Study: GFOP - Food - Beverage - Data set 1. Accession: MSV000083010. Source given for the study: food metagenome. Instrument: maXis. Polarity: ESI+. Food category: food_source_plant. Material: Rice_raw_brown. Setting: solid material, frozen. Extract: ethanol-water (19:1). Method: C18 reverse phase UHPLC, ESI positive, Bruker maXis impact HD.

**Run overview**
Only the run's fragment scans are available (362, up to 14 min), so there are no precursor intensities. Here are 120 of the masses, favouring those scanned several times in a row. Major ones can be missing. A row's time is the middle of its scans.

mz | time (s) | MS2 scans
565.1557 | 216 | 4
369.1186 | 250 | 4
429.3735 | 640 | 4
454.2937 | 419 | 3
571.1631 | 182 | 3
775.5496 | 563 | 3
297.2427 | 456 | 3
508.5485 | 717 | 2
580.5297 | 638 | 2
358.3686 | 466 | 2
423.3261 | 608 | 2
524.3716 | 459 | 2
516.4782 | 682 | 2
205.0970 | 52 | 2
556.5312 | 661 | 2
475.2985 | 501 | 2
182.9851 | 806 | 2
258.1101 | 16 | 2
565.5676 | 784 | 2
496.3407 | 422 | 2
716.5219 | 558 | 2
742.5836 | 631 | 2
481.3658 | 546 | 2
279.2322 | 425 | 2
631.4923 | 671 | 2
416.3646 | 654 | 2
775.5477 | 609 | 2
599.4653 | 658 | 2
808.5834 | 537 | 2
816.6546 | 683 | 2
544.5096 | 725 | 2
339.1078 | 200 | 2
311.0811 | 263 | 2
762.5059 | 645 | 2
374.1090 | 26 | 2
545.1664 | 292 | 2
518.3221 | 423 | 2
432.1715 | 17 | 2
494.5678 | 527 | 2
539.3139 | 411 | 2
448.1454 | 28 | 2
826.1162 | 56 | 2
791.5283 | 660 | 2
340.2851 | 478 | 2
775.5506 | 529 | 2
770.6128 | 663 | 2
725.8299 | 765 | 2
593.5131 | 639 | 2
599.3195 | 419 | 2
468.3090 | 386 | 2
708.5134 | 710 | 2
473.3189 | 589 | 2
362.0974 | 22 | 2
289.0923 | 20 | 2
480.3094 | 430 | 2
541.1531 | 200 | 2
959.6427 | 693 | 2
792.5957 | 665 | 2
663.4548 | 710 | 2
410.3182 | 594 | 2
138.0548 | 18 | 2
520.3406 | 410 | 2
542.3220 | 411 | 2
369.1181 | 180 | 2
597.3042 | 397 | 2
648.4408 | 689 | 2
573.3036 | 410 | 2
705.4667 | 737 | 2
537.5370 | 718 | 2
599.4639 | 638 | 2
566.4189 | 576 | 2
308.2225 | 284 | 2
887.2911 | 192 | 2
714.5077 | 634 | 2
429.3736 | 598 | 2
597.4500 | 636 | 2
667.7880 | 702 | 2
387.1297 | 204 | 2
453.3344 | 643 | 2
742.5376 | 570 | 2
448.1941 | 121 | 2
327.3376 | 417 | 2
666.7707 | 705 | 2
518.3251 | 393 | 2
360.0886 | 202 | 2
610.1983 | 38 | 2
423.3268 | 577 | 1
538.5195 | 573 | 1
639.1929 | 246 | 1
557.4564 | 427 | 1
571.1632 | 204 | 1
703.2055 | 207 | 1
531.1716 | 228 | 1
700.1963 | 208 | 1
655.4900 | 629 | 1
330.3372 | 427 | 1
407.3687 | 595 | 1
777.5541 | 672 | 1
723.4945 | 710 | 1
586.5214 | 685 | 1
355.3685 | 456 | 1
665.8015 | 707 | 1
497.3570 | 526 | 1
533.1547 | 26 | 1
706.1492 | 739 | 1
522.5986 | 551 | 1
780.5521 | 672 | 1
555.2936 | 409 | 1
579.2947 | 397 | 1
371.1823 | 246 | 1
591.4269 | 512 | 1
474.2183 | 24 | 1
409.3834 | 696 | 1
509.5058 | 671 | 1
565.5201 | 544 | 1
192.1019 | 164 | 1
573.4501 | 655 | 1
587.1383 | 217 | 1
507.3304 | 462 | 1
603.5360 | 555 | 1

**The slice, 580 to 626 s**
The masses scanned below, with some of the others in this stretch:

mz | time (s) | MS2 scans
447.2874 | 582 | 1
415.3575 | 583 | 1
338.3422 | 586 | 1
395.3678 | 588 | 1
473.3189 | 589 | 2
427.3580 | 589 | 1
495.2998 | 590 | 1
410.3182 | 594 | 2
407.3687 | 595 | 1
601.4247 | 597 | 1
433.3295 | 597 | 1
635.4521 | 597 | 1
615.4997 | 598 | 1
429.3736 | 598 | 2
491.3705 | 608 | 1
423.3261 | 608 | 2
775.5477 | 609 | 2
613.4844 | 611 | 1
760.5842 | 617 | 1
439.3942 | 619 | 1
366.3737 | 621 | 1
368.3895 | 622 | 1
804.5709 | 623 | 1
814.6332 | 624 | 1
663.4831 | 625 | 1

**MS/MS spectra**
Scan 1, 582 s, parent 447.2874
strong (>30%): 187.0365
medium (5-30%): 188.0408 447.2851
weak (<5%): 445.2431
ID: C28H40NaO3+; most likely C28H40O3 as [M+Na]+. No structure assigned. Estimated probability 0.91.
Assigned peaks: 187.0365 C9H8NaO3+; 447.2851 C28H40NaO3+ (precursor)

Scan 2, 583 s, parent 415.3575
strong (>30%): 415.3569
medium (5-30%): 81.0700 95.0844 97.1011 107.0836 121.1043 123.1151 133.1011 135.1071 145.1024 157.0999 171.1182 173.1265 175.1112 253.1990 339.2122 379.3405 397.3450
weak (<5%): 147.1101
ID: The ion is C28H47O2+.

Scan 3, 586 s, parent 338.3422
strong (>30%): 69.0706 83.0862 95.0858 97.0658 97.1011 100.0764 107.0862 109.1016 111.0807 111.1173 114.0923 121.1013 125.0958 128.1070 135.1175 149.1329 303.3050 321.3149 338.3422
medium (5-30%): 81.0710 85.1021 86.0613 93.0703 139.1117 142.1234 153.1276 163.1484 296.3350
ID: C22H44NO+; most likely C22H43NO as [M+H]+. No structure assigned. Estimated probability 0.96. Class: Fatty Acyls.
Assigned peaks: 69.0706 C5H9+; 81.0710 C6H9+; 83.0862 C6H11+; 85.1021 C6H13+; 93.0703 C7H9+; 95.0858 C7H11+; 97.0658 C6H9O+; 97.1011 C7H13+; 100.0764 C5H10NO+; 107.0862 C8H11+; 109.1016 C8H13+; 111.0807 C7H11O+; 111.1173 C8H15+; 114.0923 C6H12NO+; 121.1013 C9H13+; 125.0958 C8H13O+; 128.1070 C7H14NO+; 135.1175 C10H15+; 139.1117 C9H15O+; 142.1234 C8H16NO+; 149.1329 C11H17+; 153.1276 C10H17O+; 163.1484 C12H19+; 303.3050 C22H39+; 321.3149 C22H41O+; 338.3422 C22H44NO+ (precursor)

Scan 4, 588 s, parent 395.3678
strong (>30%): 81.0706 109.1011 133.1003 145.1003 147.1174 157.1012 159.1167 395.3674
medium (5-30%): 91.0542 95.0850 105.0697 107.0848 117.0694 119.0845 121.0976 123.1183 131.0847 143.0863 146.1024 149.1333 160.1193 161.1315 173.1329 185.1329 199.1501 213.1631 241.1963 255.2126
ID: Tentative composition C29H47+. Estimated probability 0.88.
Assigned peaks: 81.0706 C6H9+; 91.0542 C7H7+; 95.0850 C7H11+; 105.0697 C8H9+; 107.0848 C8H11+; 109.1011 C8H13+; 117.0694 C9H9+; 143.0863 C11H11+; 147.1174 C11H15+; 149.1333 C11H17+; 157.1012 C12H13+; 159.1167 C12H15+; 173.1329 C13H17+; 185.1329 C14H17+; 241.1963 C18H25+; 395.3674 C29H47+ (precursor)
Possible structures (probability): Ikshusterol, CCC(CCC(C)C1CCC2C3C(O)C=C4CC(O)CCC4(C)C3CCC12C)C(C)C as [M+H-2H2O]+ 0.19; Stigmast-4-ene-3,6-diol, CCC(CCC(C)C1CCC2C3CC(O)C4=CC(O)CCC4(C)C3CCC12C)C(C)C as [M+H-2H2O]+ 0.04; CCC(CCC(C)C1CCC2C3C=CC4=CC=CCC4(C)C3CCC12C)C(C)C as [M+H]+ 0.04; none of these 0.73

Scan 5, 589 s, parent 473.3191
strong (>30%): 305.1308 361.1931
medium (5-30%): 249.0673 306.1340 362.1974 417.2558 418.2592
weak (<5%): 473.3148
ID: C29H46O3P+; most likely C29H45O3P as [M+H]+. No structure assigned. Estimated probability 0.94.
Assigned peaks: 249.0673 C13H14O3P+; 305.1308 C17H22O3P+; 361.1931 C21H30O3P+; 417.2558 C25H38O3P+; 473.3148 C29H46O3P+ (precursor)
Possible structures for C29H45O3P [M+H]+ (probability): CC(C)(C)c1ccc(OP(C)(=O)Oc2ccc(C(C)(C)C)cc2C(C)(C)C)c(C(C)(C)C)c1 0.25; bis(2,4-ditert-butylphenyl) methyl phosphite, COP(Oc1ccc(C(C)(C)C)cc1C(C)(C)C)Oc1ccc(C(C)(C)C)cc1C(C)(C)C 0.14; Cc1cc(C(C)(C)C)c(OP(O)Oc2ccc(C(C)(C)C)cc2C(C)(C)C)c(C(C)(C)C)c1 0.11; none of these 0.50

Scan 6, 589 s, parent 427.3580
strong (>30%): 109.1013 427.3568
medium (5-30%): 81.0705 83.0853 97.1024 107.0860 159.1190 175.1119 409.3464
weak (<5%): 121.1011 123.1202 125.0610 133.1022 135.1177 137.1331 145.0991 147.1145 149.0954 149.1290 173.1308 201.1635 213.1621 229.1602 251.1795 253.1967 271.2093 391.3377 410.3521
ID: C29H47O2+; most likely C29H46O2 as [M+H]+. No structure assigned. Estimated probability 0.76.
Assigned peaks: 81.0705 C6H9+; 83.0853 C6H11+; 107.0860 C8H11+; 109.1013 C8H13+; 121.1011 C9H13+; 133.1022 C10H13+; 135.1177 C10H15+; 137.1331 C10H17+; 149.0954 C10H13O+; 175.1119 C12H15O+; 201.1635 C15H21+; 229.1602 C16H21O+; 253.1967 C19H25+; 391.3377 C29H43+; 409.3464 C29H45O+; 427.3568 C29H47O2+ (precursor)

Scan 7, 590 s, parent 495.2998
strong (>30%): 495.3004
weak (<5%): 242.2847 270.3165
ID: Appears at about the same time as scan 5, and together they fit one molecule, C29H45O3P, as [M+H]+ there and [M+Na]+ here. Going by this scan only: Tentative composition C33H39N2O2+. A better scan would help confirm this.

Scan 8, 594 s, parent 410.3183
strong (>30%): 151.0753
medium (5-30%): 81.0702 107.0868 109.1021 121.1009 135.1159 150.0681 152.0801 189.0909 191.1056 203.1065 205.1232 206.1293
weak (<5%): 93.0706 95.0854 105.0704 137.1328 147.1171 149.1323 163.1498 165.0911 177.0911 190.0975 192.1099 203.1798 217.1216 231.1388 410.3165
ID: Low-mass fragments fit 121.1009 C9H13+, 109.1021 C8H13+, 81.0702 C6H9+. No formula scored well. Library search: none.

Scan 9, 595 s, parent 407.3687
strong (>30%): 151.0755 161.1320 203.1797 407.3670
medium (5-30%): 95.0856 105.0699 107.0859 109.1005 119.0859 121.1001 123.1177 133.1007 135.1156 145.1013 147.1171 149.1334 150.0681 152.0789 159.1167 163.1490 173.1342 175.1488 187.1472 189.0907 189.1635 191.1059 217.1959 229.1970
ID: Low-mass fragments fit 163.1490 C12H19+, 159.1167 C12H15+, 149.1334 C11H17+, 147.1171 C11H15+, 145.1013 C11H13+, 123.1177 C9H15+, 119.0859 C9H11+, 107.0859 C8H11+, 105.0699 C8H9+, 95.0856 C7H11+. No formula scored well. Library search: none.

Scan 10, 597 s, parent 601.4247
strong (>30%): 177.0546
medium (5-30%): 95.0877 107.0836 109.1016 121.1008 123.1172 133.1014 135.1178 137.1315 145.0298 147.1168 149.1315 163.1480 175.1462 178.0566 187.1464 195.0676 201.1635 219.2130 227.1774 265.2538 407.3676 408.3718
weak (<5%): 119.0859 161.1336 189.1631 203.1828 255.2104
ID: The ion is C40H57O4+. Estimated probability 0.96.
Assigned peaks: 109.1016 C8H13+; 119.0859 C9H11+; 121.1008 C9H13+; 123.1172 C9H15+; 133.1014 C10H13+; 135.1178 C10H15+; 147.1168 C11H15+; 161.1336 C12H17+; 163.1480 C12H19+; 177.0546 C10H9O3+; 201.1635 C15H21+; 255.2104 C19H27+; 265.2538 C18H33O+; 407.3676 C30H47+

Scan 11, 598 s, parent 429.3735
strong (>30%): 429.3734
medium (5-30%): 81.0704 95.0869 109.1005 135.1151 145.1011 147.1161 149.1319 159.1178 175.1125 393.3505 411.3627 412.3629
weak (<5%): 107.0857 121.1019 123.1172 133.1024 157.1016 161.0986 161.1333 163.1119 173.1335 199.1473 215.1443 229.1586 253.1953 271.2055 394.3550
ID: [M+H]+ of C29H48O2; a weak lead is CCC(CCC(C)C1CCC2C3C(=O)C=C4CC(O)CCC4(C)C3CCC12C)C(C)C or something close to it. Estimated probability 0.51.
Assigned peaks: 81.0704 C6H9+; 107.0857 C8H11+; 109.1005 C8H13+; 121.1019 C9H13+; 123.1172 C9H15+; 133.1024 C10H13+; 145.1011 C11H13+; 149.1319 C11H17+; 157.1016 C12H13+; 159.1178 C12H15+; 161.1333 C12H17+; 163.1119 C11H15O+; 173.1335 C13H17+; 175.1125 C12H15O+; 215.1443 C15H19O+; 229.1586 C16H21O+; 271.2055 C19H27O+; 411.3627 C29H47O+; 429.3734 C29H49O2+ (precursor)
Possible structures for C29H48O2 [M+H]+ (probability): CCC(CCC(C)C1CCC2C3C(=O)C=C4CC(O)CCC4(C)C3CCC12C)C(C)C 0.35; CCC(CCC(C)C1CCC2C3C(C=O)=C4CC(O)CCC4(C)C3CCC12C)C(C)C 0.07; Stigmastane-3,6-dione, CCC(CCC(C)C1CCC2C3CC(=O)C4CC(=O)CCC4(C)C3CCC12C)C(C)C 0.05; none of these 0.53

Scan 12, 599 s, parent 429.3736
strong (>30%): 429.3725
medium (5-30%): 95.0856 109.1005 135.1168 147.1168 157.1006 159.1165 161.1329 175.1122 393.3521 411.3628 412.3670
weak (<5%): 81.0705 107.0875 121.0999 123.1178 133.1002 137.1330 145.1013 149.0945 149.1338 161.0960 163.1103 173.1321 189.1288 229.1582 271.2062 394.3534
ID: [M+H]+ of C29H48O2; a weak lead is CCC(CCC(C)C1CCC2C3C(=O)C=C4CC(O)CCC4(C)C3CCC12C)C(C)C or something close to it. Estimated probability 0.51.
Assigned peaks: 81.0705 C6H9+; 95.0856 C7H11+; 109.1005 C8H13+; 123.1178 C9H15+; 135.1168 C10H15+; 137.1330 C10H17+; 145.1013 C11H13+; 147.1168 C11H15+; 149.1338 C11H17+; 157.1006 C12H13+; 159.1165 C12H15+; 161.0960 C11H13O+; 161.1329 C12H17+; 173.1321 C13H17+; 175.1122 C12H15O+; 229.1582 C16H21O+; 271.2062 C19H27O+; 393.3521 C29H45+; 411.3628 C29H47O+; 429.3725 C29H49O2+ (precursor)
Possible structures for C29H48O2 [M+H]+ (probability): CCC(CCC(C)C1CCC2C3C(=O)C=C4CC(O)CCC4(C)C3CCC12C)C(C)C 0.35; CCC(CCC(C)C1CCC2C3C(C=O)=C4CC(O)CCC4(C)C3CCC12C)C(C)C 0.07; Stigmastane-3,6-dione, CCC(CCC(C)C1CCC2C3CC(=O)C4CC(=O)CCC4(C)C3CCC12C)C(C)C 0.05; none of these 0.53

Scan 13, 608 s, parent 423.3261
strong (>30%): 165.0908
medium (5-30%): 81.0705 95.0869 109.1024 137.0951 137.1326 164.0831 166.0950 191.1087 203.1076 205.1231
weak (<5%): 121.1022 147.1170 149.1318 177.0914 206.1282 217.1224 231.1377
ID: Tentative composition C29H43O2+. Estimated probability 0.69.
Assigned peaks: 81.0705 C6H9+; 109.1024 C8H13+; 121.1022 C9H13+; 137.1326 C10H17+; 164.0831 C10H12O2+•; 165.0908 C10H13O2+; 177.0914 C11H13O2+; 203.1076 C13H15O2+; 205.1231 C13H17O2+; 217.1224 C14H17O2+
Possible structures (probability): Vatiquinone, CC(C)=CCCC(C)=CCCC(C)=CCCC(C)(O)CCC1=C(C)C(=O)C(C)=C(C)C1=O as [M+H-H2O]+ 0.07; CC(C=CC1C(C)CCCC1(C)C)=CC=CC1(C)CCc2c(C)c(O)c(C)c(C)c2O1 as [M+H]+ 0.06; CC(C)=CCCC(C)=CCCC(C)=CC=CC1(C)CCc2c(C)c(O)c(C)c(C)c2O1 as [M+H]+ (in silico) 0.04; none of these 0.83

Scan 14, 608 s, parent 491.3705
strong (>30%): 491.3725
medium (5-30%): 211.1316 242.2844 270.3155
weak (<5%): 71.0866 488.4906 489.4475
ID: Tentative composition C28H52NaO5+. May be an in-source fragment.

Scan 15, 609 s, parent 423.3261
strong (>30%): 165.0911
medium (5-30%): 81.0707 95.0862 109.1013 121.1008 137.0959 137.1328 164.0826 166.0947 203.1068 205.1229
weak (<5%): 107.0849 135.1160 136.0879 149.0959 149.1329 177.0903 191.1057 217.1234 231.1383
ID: Tentative composition C29H43O2+. Estimated probability 0.69. Class: Prenol lipids.
Assigned peaks: 81.0707 C6H9+; 95.0862 C7H11+; 109.1013 C8H13+; 121.1008 C9H13+; 137.0959 C9H13O+; 137.1328 C10H17+; 164.0826 C10H12O2+•; 165.0911 C10H13O2+; 203.1068 C13H15O2+; 205.1229 C13H17O2+
Possible structures (probability): Vatiquinone, CC(C)=CCCC(C)=CCCC(C)=CCCC(C)(O)CCC1=C(C)C(=O)C(C)=C(C)C1=O as [M+H-H2O]+ 0.07; CC(C=CC1C(C)CCCC1(C)C)=CC=CC1(C)CCc2c(C)c(O)c(C)c(C)c2O1 as [M+H]+ 0.06; CC(C)=CCCC(C)=CCCC(C)=CC=CC1(C)CCc2c(C)c(O)c(C)c(C)c2O1 as [M+H]+ (in silico) 0.04; none of these 0.83

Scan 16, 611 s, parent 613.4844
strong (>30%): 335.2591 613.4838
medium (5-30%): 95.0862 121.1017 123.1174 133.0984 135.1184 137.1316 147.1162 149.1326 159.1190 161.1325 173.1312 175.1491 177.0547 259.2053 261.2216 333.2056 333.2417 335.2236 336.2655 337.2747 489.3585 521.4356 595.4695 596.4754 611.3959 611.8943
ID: Tentative composition C39H65O5+.
Assigned peaks: 95.0862 C7H11+; 121.1017 C9H13+; 123.1174 C9H15+; 147.1162 C11H15+; 149.1326 C11H17+; 161.1325 C12H17+; 175.1491 C13H19+; 177.0547 C10H9O3+; 259.2053 C18H27O+; 261.2216 C18H29O+; 333.2056 C20H29O4+; 333.2417 C21H33O3+; 335.2236 C20H31O4+; 335.2591 C21H35O3+; 337.2747 C21H37O3+; 489.3585 C30H49O5+; 521.4356 C36H57O2+; 613.4838 C39H65O5+ (precursor)

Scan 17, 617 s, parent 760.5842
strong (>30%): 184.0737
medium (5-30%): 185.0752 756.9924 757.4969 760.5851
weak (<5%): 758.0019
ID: Lipid: PC 34:1 (C42H82NO8P, [M+H]+). Sum composition; the individual chains are not resolved.
Assigned peaks: 184.0737 C5H15NO4P+

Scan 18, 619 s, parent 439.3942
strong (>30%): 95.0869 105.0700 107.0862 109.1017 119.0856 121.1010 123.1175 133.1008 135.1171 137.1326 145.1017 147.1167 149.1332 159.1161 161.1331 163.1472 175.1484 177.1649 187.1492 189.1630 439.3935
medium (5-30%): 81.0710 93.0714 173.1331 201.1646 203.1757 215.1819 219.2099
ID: The ion is C31H51O+. Estimated probability 1.00.
Assigned peaks: 81.0710 C6H9+; 105.0700 C8H9+; 107.0862 C8H11+; 109.1017 C8H13+; 119.0856 C9H11+; 121.1010 C9H13+; 123.1175 C9H15+; 133.1008 C10H13+; 135.1171 C10H15+; 137.1326 C10H17+; 145.1017 C11H13+; 147.1167 C11H15+; 149.1332 C11H17+; 161.1331 C12H17+; 173.1331 C13H17+; 175.1484 C13H19+; 177.1649 C13H21+; 187.1492 C14H19+; 201.1646 C15H21+; 439.3935 C31H51O+ (precursor)

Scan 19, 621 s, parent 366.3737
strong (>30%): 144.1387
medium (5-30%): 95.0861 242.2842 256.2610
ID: The ion is C24H48NO+. Estimated probability 0.94.
Assigned peaks: 95.0861 C7H11+; 144.1387 C8H18NO+; 242.2842 C16H36N+

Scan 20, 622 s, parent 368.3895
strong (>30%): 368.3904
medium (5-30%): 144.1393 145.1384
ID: The ion is C24H50NO+. Estimated probability 0.94.
Assigned peaks: 144.1393 C8H18NO+; 368.3904 C24H50NO+ (precursor)
Possible structures for C24H49NO [M+H]+ (probability): N-hexadecyloctanamide, CCCCCCCCCCCCCCCCNC(=O)CCCCCCC 0.07; N-hexadecyl-2-propylpentanamide, CCCCCCCCCCCCCCCCNC(=O)C(CCC)CCC 0.03; none of these 0.90

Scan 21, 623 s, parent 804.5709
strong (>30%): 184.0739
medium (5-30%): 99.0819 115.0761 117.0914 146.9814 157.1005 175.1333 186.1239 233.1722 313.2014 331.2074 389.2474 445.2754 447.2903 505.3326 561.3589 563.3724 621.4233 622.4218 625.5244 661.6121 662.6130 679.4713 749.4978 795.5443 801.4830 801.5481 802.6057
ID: Low-mass fragments fit 117.0914 C6H13O2+, 115.0761 C6H11O2+. No formula scored well. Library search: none.

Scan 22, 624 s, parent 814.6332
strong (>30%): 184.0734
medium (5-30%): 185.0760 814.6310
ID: C46H89NO8P+; most likely C46H88NO8P as [M+H]+. No structure assigned. Estimated probability 1.00.
Assigned peaks: 184.0734 C5H15NO4P+; 814.6310 C46H89NO8P+ (precursor)

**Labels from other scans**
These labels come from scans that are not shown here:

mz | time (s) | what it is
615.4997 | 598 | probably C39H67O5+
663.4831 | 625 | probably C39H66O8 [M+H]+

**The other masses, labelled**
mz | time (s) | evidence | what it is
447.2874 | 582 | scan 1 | probably C28H40O3 [M+Na]+
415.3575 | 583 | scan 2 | probably C28H47O2+
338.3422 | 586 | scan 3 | probably C22H43NO [M+H]+
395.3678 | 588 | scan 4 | tentatively C29H47+
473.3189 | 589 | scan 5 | probably C29H45O3P [M+H]+
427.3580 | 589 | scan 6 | probably C29H46O2 [M+H]+
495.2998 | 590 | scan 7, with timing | tentatively C33H39N2O2+, though it may just be [M+Na]+ of the molecule that gives 473.3189 (C29H45O3P)
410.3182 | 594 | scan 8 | unlabelled
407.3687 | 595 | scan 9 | unlabelled
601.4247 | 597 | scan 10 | C40H57O4+
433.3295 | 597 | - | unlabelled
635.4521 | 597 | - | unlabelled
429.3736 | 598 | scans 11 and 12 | tentatively CCC(CCC(C)C1CCC2C3C(=O)C=C4CC(O)CCC4(C)C3CCC12C)C(C)C or an isomer, C29H48O2 [M+H]+
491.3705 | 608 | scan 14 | tentatively C28H52NaO5+
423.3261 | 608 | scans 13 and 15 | tentatively C29H43O2+
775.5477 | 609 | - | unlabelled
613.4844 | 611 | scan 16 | tentatively C39H65O5+
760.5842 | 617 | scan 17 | PC 34:1, C42H82NO8P [M+H]+
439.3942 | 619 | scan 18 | C31H51O+
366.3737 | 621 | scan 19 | C24H48NO+
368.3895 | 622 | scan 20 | C24H50NO+
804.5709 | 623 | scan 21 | unlabelled
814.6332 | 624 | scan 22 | probably C46H88NO8P [M+H]+